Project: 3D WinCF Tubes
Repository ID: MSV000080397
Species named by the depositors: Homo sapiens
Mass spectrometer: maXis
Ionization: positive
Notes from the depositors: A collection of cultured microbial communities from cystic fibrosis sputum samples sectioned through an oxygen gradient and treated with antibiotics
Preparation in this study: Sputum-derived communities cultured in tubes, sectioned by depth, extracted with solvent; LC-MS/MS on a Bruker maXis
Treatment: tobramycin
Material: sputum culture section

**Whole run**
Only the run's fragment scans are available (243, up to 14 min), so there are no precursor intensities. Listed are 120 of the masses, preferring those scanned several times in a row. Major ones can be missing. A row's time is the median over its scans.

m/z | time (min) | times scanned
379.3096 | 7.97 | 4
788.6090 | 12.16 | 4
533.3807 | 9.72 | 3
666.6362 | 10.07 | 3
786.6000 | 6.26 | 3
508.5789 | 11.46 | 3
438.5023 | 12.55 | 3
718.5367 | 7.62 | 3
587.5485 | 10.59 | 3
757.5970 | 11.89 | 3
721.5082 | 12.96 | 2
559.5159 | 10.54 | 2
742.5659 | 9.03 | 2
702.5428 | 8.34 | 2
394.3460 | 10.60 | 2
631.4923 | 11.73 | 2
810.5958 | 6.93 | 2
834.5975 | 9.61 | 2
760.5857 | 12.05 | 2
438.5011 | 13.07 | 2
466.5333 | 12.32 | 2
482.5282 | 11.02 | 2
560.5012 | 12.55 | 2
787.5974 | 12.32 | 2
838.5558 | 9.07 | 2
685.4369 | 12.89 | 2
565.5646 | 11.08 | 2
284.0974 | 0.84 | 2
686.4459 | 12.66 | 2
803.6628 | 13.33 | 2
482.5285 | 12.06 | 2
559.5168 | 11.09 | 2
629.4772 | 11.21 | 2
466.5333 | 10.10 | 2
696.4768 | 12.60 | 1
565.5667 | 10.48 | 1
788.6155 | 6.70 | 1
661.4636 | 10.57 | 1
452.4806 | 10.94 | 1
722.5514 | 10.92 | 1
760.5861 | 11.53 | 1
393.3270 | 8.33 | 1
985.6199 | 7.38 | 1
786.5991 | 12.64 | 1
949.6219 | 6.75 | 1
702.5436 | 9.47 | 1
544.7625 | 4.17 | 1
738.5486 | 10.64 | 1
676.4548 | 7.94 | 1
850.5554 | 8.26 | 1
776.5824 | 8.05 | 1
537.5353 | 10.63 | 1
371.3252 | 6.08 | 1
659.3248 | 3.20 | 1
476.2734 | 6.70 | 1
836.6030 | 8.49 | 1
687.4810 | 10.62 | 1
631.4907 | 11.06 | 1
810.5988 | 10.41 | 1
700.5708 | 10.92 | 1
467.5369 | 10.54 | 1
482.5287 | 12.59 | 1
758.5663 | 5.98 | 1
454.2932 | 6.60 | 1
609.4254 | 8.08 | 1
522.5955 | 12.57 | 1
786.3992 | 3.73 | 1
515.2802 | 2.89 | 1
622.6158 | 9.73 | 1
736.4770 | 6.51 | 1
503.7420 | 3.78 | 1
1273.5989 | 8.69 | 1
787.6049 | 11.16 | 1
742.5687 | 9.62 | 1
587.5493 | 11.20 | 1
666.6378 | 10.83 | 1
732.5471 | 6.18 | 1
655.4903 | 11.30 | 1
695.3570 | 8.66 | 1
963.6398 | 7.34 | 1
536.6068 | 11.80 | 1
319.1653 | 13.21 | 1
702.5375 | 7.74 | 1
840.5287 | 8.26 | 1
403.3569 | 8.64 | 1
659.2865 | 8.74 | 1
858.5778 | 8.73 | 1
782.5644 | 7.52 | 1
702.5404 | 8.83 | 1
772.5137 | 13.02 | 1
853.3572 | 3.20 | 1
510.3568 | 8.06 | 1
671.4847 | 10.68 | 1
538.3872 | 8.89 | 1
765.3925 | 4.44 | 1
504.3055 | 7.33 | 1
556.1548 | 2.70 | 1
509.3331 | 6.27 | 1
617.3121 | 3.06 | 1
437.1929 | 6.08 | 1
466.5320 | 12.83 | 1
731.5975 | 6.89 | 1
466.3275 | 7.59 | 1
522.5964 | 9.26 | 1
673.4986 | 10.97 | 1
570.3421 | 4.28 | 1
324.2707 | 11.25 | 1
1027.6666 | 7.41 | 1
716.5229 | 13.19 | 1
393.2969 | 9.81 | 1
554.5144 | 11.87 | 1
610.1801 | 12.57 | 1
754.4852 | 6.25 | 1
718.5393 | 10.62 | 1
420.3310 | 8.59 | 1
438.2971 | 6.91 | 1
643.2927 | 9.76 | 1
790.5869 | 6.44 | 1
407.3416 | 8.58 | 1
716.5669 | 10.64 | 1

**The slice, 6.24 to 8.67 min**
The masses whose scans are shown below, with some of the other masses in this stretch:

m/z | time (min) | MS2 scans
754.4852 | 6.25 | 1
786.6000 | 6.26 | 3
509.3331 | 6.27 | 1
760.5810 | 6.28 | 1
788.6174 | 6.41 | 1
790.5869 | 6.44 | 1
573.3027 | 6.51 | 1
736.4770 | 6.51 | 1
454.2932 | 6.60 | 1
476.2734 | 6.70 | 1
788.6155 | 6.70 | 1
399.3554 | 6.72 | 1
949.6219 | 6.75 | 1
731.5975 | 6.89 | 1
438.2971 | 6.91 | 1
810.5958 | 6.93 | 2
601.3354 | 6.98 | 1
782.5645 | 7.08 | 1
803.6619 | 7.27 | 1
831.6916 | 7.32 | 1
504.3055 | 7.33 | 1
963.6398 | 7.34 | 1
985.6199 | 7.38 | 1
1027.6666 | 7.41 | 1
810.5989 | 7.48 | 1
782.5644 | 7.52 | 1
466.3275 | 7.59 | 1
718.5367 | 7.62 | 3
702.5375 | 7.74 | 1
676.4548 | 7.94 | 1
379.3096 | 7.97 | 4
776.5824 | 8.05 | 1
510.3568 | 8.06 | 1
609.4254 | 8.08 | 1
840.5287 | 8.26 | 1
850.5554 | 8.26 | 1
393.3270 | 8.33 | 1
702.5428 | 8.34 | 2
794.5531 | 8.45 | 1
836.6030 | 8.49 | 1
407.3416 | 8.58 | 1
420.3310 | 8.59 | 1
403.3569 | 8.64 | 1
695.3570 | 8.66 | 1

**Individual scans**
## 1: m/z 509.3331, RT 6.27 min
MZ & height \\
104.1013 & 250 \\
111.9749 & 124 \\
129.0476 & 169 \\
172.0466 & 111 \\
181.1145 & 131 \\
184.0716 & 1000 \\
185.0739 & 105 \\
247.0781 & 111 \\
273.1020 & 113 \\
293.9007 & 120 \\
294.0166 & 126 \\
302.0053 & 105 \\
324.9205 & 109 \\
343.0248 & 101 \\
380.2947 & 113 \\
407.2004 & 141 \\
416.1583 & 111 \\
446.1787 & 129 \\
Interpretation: Ion formula probably C24H50N2O7P+. This scan alone may not settle the call.

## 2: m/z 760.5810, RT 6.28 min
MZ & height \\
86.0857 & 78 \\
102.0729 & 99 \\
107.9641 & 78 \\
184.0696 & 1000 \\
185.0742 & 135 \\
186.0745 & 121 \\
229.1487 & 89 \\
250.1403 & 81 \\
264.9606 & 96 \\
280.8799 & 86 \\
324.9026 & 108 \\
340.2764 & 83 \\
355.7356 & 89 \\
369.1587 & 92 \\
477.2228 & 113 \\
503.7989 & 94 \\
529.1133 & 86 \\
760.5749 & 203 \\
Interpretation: Ion formula probably C42H83NO8P+.

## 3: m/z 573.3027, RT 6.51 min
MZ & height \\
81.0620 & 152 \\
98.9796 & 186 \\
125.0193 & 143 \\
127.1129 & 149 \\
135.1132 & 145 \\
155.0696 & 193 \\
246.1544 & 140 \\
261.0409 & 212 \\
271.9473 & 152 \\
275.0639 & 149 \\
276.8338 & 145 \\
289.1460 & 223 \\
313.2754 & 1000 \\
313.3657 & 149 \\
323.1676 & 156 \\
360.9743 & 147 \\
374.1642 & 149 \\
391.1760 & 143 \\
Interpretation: Ion formula probably C25H50O12P+. This scan alone may not settle the call.

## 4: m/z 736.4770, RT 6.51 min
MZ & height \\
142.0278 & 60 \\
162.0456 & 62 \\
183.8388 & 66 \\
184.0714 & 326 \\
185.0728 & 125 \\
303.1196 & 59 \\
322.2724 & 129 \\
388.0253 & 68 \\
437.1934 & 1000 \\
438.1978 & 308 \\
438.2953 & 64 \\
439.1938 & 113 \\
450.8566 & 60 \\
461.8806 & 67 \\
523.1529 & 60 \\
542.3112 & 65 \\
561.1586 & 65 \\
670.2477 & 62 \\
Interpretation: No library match. Candidate ion formulas, none certain: C37H71NO11P+ 0.11.

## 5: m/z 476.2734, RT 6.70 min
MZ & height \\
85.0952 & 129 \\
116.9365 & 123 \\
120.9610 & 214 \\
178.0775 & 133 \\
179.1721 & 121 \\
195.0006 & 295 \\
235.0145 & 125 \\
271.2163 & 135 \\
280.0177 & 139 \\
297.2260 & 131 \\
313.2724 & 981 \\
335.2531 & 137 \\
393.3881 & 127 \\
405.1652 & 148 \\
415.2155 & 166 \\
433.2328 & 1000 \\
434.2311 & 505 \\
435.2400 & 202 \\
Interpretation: A weak lead: LPE 16:0, C21H44NO7P, [M+Na]+.
Annotated peaks:
  195.0006 = C3H9NaO6P+
  313.2724 = C19H37O3+
  335.2531 = C19H36NaO3+
  433.2328 = C19H39NaO7P+

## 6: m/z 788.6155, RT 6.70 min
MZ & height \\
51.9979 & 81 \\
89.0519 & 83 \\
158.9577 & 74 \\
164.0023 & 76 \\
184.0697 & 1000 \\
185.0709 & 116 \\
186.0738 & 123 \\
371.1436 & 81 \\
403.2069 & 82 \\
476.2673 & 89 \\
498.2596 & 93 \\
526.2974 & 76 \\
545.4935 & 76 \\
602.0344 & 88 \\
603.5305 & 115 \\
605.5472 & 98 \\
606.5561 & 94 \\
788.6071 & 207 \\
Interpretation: Ion formula C44H87NO8P+; adduct and structure open.

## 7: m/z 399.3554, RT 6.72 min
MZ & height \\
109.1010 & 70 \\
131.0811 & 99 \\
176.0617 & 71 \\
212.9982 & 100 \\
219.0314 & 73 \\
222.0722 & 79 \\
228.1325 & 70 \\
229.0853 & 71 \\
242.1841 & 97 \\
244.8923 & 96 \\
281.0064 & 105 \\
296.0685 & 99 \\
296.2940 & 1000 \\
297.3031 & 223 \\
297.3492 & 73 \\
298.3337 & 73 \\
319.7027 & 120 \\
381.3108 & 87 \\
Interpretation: Ion C23H47N2O3+, likely [M+H]+ of C23H46N2O3; structure open. This scan alone may not settle the call.
Chance of each structure for C23H46N2O3 [M+H]+:
  0.40 pendecamaine, CCCCCCCCCCCCCCCC(=O)NCCC[N+](C)(C)CC(=O)[O-]
  0.60 other
Annotated peaks:
  109.1010 = C8H13+
  131.0811 = C5H11N2O2+
  296.2940 = C19H38NO+
  297.3492 = C21H45+

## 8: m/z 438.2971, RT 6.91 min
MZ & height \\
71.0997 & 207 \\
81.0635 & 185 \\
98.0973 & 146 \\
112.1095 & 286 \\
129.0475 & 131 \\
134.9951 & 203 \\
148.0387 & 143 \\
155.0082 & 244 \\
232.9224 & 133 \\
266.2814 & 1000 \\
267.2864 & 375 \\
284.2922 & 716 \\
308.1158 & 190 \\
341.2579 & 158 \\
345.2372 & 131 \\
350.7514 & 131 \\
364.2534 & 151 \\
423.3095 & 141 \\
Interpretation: A weak lead: LPE O-16:1, C21H44NO6P, [M+H]+.

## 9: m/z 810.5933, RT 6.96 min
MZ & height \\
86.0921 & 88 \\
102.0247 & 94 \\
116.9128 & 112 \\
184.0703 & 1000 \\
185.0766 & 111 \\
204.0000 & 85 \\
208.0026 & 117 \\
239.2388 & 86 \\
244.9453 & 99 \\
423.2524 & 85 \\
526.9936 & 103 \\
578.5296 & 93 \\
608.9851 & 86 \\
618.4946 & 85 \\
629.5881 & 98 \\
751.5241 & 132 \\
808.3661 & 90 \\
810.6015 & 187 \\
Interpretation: Ion formula C46H85NO8P+; adduct and structure open. This scan alone may not settle the call.

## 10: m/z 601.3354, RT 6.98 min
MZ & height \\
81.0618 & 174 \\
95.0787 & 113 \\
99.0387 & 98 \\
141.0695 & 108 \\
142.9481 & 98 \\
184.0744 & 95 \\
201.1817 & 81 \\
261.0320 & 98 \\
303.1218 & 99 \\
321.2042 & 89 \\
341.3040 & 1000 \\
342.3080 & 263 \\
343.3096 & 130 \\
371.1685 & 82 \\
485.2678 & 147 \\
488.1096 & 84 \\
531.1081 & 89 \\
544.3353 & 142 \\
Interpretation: A weak lead: LPI 18:0, C27H53O12P, [M+H]+.
Annotated peaks:
  141.0695 = C11H9+
  321.2042 = C19H29O4+
  341.3040 = C21H41O3+
  485.2678 = C25H42O7P+

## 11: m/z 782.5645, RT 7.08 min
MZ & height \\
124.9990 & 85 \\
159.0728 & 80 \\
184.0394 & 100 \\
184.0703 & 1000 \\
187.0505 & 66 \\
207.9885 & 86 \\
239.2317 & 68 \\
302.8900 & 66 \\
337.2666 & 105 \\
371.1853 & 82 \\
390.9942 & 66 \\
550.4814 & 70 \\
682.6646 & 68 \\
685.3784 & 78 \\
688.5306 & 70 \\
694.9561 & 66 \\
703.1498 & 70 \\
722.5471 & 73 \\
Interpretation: Ion formula probably C44H81NO8P+.

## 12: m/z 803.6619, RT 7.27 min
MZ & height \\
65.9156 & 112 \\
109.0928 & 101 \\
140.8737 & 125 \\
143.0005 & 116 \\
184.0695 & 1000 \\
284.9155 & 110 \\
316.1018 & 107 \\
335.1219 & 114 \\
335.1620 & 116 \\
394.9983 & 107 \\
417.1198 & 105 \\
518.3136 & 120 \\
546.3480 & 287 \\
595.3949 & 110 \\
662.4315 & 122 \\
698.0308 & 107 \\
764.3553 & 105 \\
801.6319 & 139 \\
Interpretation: Ion formula probably C45H92N2O7P+.

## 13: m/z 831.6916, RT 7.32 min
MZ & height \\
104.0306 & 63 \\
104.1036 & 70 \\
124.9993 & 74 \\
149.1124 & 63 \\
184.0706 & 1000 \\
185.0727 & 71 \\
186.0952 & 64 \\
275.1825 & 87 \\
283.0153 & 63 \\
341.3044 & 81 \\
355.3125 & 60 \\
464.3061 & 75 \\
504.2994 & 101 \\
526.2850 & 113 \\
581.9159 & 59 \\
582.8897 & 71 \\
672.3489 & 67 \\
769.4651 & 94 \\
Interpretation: Ion formula probably C47H96N2O7P+.

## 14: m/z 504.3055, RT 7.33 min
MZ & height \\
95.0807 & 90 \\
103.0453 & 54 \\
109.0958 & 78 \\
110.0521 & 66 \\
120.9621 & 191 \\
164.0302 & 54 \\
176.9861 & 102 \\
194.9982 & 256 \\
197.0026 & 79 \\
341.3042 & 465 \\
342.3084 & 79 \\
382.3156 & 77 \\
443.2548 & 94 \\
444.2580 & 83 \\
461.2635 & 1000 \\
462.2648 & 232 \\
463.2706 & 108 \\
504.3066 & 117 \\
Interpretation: A weak lead: LPE 18:0, C23H48NO7P, [M+Na]+.
Annotated peaks:
  341.3042 = C21H41O3+
  443.2548 = C21H41NaO6P+
  461.2635 = C21H43NaO7P+
  504.3066 = C23H48NNaO7P+ precursor

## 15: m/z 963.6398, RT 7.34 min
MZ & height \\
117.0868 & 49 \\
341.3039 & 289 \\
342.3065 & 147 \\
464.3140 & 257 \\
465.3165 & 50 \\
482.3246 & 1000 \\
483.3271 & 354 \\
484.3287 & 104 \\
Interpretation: Comes out with scan 14, and the two masses fit one molecule, C23H48NO7P, as [M+Na]+ there and [2M+H]+ here. The ion is then C46H97N2O14P2+.

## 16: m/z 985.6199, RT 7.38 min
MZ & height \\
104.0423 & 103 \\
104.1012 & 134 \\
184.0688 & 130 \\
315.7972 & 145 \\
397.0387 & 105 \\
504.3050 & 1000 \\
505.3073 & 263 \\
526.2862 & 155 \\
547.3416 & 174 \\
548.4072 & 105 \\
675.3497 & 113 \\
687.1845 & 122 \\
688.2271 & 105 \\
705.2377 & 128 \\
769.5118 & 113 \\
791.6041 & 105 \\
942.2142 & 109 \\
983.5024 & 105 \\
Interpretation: Appears at about the same time as scan 14, and together they fit one molecule, C23H48NO7P, as [M+Na]+ there and [2M+Na]+ here. That would make the ion C46H96N2NaO14P2+.

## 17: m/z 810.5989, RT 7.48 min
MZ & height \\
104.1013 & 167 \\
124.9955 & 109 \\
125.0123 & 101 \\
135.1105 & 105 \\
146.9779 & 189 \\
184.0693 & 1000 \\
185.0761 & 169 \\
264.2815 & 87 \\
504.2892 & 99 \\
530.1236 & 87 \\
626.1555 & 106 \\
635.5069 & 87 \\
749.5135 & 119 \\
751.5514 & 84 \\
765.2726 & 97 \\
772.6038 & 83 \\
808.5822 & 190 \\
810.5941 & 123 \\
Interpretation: Ion formula C46H85NO8P+; adduct and structure open.

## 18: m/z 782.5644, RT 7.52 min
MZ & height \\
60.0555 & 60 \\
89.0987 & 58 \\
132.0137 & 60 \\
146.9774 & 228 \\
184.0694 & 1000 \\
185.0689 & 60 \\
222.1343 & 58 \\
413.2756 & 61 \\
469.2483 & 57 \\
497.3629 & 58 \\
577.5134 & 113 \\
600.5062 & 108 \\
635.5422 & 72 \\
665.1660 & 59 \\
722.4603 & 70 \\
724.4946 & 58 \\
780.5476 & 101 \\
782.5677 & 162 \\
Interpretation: Ion formula probably C42H82NNaO8P+. Class: Glycerophospholipids.
Annotated peaks:
  222.1343 = C9H20NO5+
  782.5677 = C42H82NNaO8P+ precursor

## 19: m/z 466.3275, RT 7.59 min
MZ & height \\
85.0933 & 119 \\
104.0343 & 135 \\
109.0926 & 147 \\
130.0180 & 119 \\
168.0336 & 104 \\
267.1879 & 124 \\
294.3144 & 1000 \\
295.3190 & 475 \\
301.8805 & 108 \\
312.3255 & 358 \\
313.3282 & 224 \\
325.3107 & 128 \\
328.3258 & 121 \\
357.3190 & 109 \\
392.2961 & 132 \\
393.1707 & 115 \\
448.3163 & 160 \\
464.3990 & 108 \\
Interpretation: Ion formula probably C23H49NO6P+. Class: Glycerophospholipids.
Annotated peaks:
  104.0343 = C3H6NO3+
  294.3144 = C20H40N+
  312.3255 = C20H42NO+
  325.3107 = C21H41O2+
  448.3163 = C23H47NO5P+

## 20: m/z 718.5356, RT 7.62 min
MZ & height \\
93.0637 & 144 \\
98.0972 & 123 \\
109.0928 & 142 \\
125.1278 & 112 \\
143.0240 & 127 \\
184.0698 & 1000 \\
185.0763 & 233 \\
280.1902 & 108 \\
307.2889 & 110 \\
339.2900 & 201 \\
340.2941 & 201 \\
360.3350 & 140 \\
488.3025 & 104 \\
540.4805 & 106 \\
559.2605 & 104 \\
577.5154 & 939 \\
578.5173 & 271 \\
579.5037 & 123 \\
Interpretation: Ion formula C39H77NO8P+; adduct and structure open.

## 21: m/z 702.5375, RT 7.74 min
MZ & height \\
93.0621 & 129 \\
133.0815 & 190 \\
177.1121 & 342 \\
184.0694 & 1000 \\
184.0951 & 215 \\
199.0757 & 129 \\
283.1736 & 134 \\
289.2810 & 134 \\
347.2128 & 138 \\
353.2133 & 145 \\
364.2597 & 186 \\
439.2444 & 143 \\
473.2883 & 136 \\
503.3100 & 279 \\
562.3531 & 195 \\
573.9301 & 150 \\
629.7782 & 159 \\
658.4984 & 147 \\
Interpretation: Ion formula probably C39H77NO7P+. This scan alone may not settle the call.

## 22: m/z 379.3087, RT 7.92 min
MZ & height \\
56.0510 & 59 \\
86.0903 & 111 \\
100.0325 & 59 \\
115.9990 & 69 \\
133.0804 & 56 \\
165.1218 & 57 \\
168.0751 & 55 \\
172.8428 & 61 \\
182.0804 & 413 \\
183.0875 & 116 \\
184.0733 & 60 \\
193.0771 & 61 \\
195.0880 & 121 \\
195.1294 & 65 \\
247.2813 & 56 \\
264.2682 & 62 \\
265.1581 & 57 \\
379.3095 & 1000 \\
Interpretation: Ion formula probably C24H40N2Na+. This scan alone may not settle the call.

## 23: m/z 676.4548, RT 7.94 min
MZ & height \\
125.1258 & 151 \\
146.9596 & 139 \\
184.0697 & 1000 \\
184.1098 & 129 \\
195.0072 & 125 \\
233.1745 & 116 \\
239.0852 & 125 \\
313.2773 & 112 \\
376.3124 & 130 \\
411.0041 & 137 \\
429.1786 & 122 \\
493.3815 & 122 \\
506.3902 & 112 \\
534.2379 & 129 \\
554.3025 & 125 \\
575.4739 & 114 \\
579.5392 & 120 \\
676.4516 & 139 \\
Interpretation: Ion formula probably C35H67NO9P+.

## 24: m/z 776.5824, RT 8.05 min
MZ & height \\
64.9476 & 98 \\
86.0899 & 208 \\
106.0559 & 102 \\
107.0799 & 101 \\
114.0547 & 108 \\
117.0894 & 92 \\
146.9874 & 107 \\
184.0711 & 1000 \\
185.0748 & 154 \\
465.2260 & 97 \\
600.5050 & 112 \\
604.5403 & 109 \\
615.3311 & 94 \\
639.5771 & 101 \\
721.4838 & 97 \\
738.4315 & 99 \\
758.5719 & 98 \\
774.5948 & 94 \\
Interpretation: A weak lead: PC 34:1;O, C42H82NO9P, [M+H]+. This scan alone may not settle the call.
Annotated peaks:
  114.0547 = C5H8NO2+
  117.0894 = C6H13O2+
  465.2260 = C21H38O9P+
  600.5050 = C35H71NO4P+
  604.5403 = C35H75NO4P+
  758.5719 = C42H81NO8P+

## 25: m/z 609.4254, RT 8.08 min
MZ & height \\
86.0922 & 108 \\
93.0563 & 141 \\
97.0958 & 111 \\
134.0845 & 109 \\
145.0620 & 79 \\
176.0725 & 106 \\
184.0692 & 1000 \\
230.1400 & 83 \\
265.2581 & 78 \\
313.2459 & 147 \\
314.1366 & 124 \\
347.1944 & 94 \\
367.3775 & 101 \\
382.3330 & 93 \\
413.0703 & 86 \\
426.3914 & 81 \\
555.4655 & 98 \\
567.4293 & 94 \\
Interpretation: Ion formula probably C30H62N2O8P+. This scan alone may not settle the call.

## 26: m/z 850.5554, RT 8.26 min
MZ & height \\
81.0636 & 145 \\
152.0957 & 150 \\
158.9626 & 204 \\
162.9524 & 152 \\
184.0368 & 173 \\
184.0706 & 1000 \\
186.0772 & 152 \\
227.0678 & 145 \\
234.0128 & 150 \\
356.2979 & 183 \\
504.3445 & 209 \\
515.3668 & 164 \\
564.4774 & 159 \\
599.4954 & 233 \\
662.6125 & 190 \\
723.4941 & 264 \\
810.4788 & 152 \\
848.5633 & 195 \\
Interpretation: Ion formula probably C45H82NNaO10P+. This ion alone may not settle the call.
Annotated peaks:
  234.0128 = C5H10NNaO6P+

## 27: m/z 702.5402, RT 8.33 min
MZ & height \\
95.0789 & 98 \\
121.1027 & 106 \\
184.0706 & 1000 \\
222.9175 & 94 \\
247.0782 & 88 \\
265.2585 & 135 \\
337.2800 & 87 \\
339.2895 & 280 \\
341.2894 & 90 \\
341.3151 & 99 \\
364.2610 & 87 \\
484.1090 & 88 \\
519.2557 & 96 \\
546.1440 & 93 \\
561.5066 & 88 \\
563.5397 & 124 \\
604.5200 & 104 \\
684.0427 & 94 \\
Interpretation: Ion formula probably C39H77NO7P+.

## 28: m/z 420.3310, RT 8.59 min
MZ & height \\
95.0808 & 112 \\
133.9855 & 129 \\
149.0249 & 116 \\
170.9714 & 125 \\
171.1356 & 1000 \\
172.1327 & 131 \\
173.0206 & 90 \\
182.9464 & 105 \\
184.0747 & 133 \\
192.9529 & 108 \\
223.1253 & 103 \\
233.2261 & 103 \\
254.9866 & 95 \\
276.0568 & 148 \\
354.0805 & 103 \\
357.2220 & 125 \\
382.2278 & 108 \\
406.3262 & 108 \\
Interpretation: Ion formula probably C22H46NO6+. Some main peaks are unassigned, so the spectrum may be mixed.

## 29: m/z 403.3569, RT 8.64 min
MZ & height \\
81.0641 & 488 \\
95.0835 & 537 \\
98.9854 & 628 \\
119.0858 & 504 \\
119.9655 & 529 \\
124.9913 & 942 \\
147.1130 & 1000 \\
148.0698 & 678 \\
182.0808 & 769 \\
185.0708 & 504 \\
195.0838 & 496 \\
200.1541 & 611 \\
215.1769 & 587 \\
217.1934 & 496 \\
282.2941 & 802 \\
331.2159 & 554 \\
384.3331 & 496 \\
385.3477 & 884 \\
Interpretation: Ion formula probably C27H47O2+. Some main peaks are unassigned, so the spectrum may be mixed.

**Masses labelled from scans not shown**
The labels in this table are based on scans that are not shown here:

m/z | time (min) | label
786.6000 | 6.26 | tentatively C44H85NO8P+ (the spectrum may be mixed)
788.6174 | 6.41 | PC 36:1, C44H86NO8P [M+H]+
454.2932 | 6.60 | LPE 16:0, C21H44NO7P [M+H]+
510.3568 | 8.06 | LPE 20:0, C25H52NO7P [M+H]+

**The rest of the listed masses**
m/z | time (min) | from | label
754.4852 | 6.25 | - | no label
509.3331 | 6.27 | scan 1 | tentatively C24H50N2O7P+
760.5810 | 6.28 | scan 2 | tentatively C42H83NO8P+
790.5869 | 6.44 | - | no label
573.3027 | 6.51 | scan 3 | tentatively C25H50O12P+
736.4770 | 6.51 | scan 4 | no label
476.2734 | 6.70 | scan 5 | tentatively LPE 16:0, C21H44NO7P [M+Na]+
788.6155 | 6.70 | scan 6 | probably C44H87NO8P+
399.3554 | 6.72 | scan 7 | probably C23H46N2O3 [M+H]+
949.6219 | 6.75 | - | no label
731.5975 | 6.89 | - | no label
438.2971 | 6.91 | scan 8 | tentatively LPE O-16:1, C21H44NO6P [M+H]+
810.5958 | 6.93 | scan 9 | probably C46H85NO8P+
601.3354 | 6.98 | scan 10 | tentatively LPI 18:0, C27H53O12P [M+H]+
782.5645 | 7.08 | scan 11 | tentatively C44H81NO8P+
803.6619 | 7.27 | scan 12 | tentatively C45H92N2O7P+
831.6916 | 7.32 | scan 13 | tentatively C47H96N2O7P+
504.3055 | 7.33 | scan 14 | tentatively LPE 18:0, C23H48NO7P [M+Na]+
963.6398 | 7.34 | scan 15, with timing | probably [2M+H]+ of the molecule that gives 504.3055 (tentatively LPE 18:0)
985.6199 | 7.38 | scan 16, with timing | probably [2M+Na]+ of the molecule that gives 504.3055 (tentatively LPE 18:0)
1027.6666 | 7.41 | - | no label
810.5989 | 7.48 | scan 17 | probably C46H85NO8P+
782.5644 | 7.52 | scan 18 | tentatively C42H82NNaO8P+
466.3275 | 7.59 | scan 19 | tentatively C23H49NO6P+
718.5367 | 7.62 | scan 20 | probably C39H77NO8P+
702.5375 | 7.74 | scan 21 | tentatively C39H77NO7P+
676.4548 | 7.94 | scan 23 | tentatively C35H67NO9P+
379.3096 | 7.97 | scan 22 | tentatively C24H40N2Na+
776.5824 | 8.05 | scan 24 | tentatively PC 34:1;O, C42H82NO9P [M+H]+
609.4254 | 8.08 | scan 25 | tentatively C30H62N2O8P+
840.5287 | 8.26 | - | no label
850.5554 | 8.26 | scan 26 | tentatively C45H82NNaO10P+
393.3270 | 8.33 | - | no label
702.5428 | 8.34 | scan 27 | tentatively C39H77NO7P+
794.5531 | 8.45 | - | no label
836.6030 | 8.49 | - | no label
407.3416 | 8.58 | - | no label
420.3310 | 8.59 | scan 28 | tentatively C22H46NO6+ (the spectrum may be mixed)
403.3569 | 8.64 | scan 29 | tentatively C27H47O2+ (the spectrum may be mixed)
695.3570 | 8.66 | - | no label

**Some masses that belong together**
- At 7.33 min, 3 masses probably come from one molecule, tentatively LPE 18:0 (C23H48NO7P): 504.3055 [M+Na]+, 963.6398 [2M+H]+ and 985.6199 [2M+Na]+.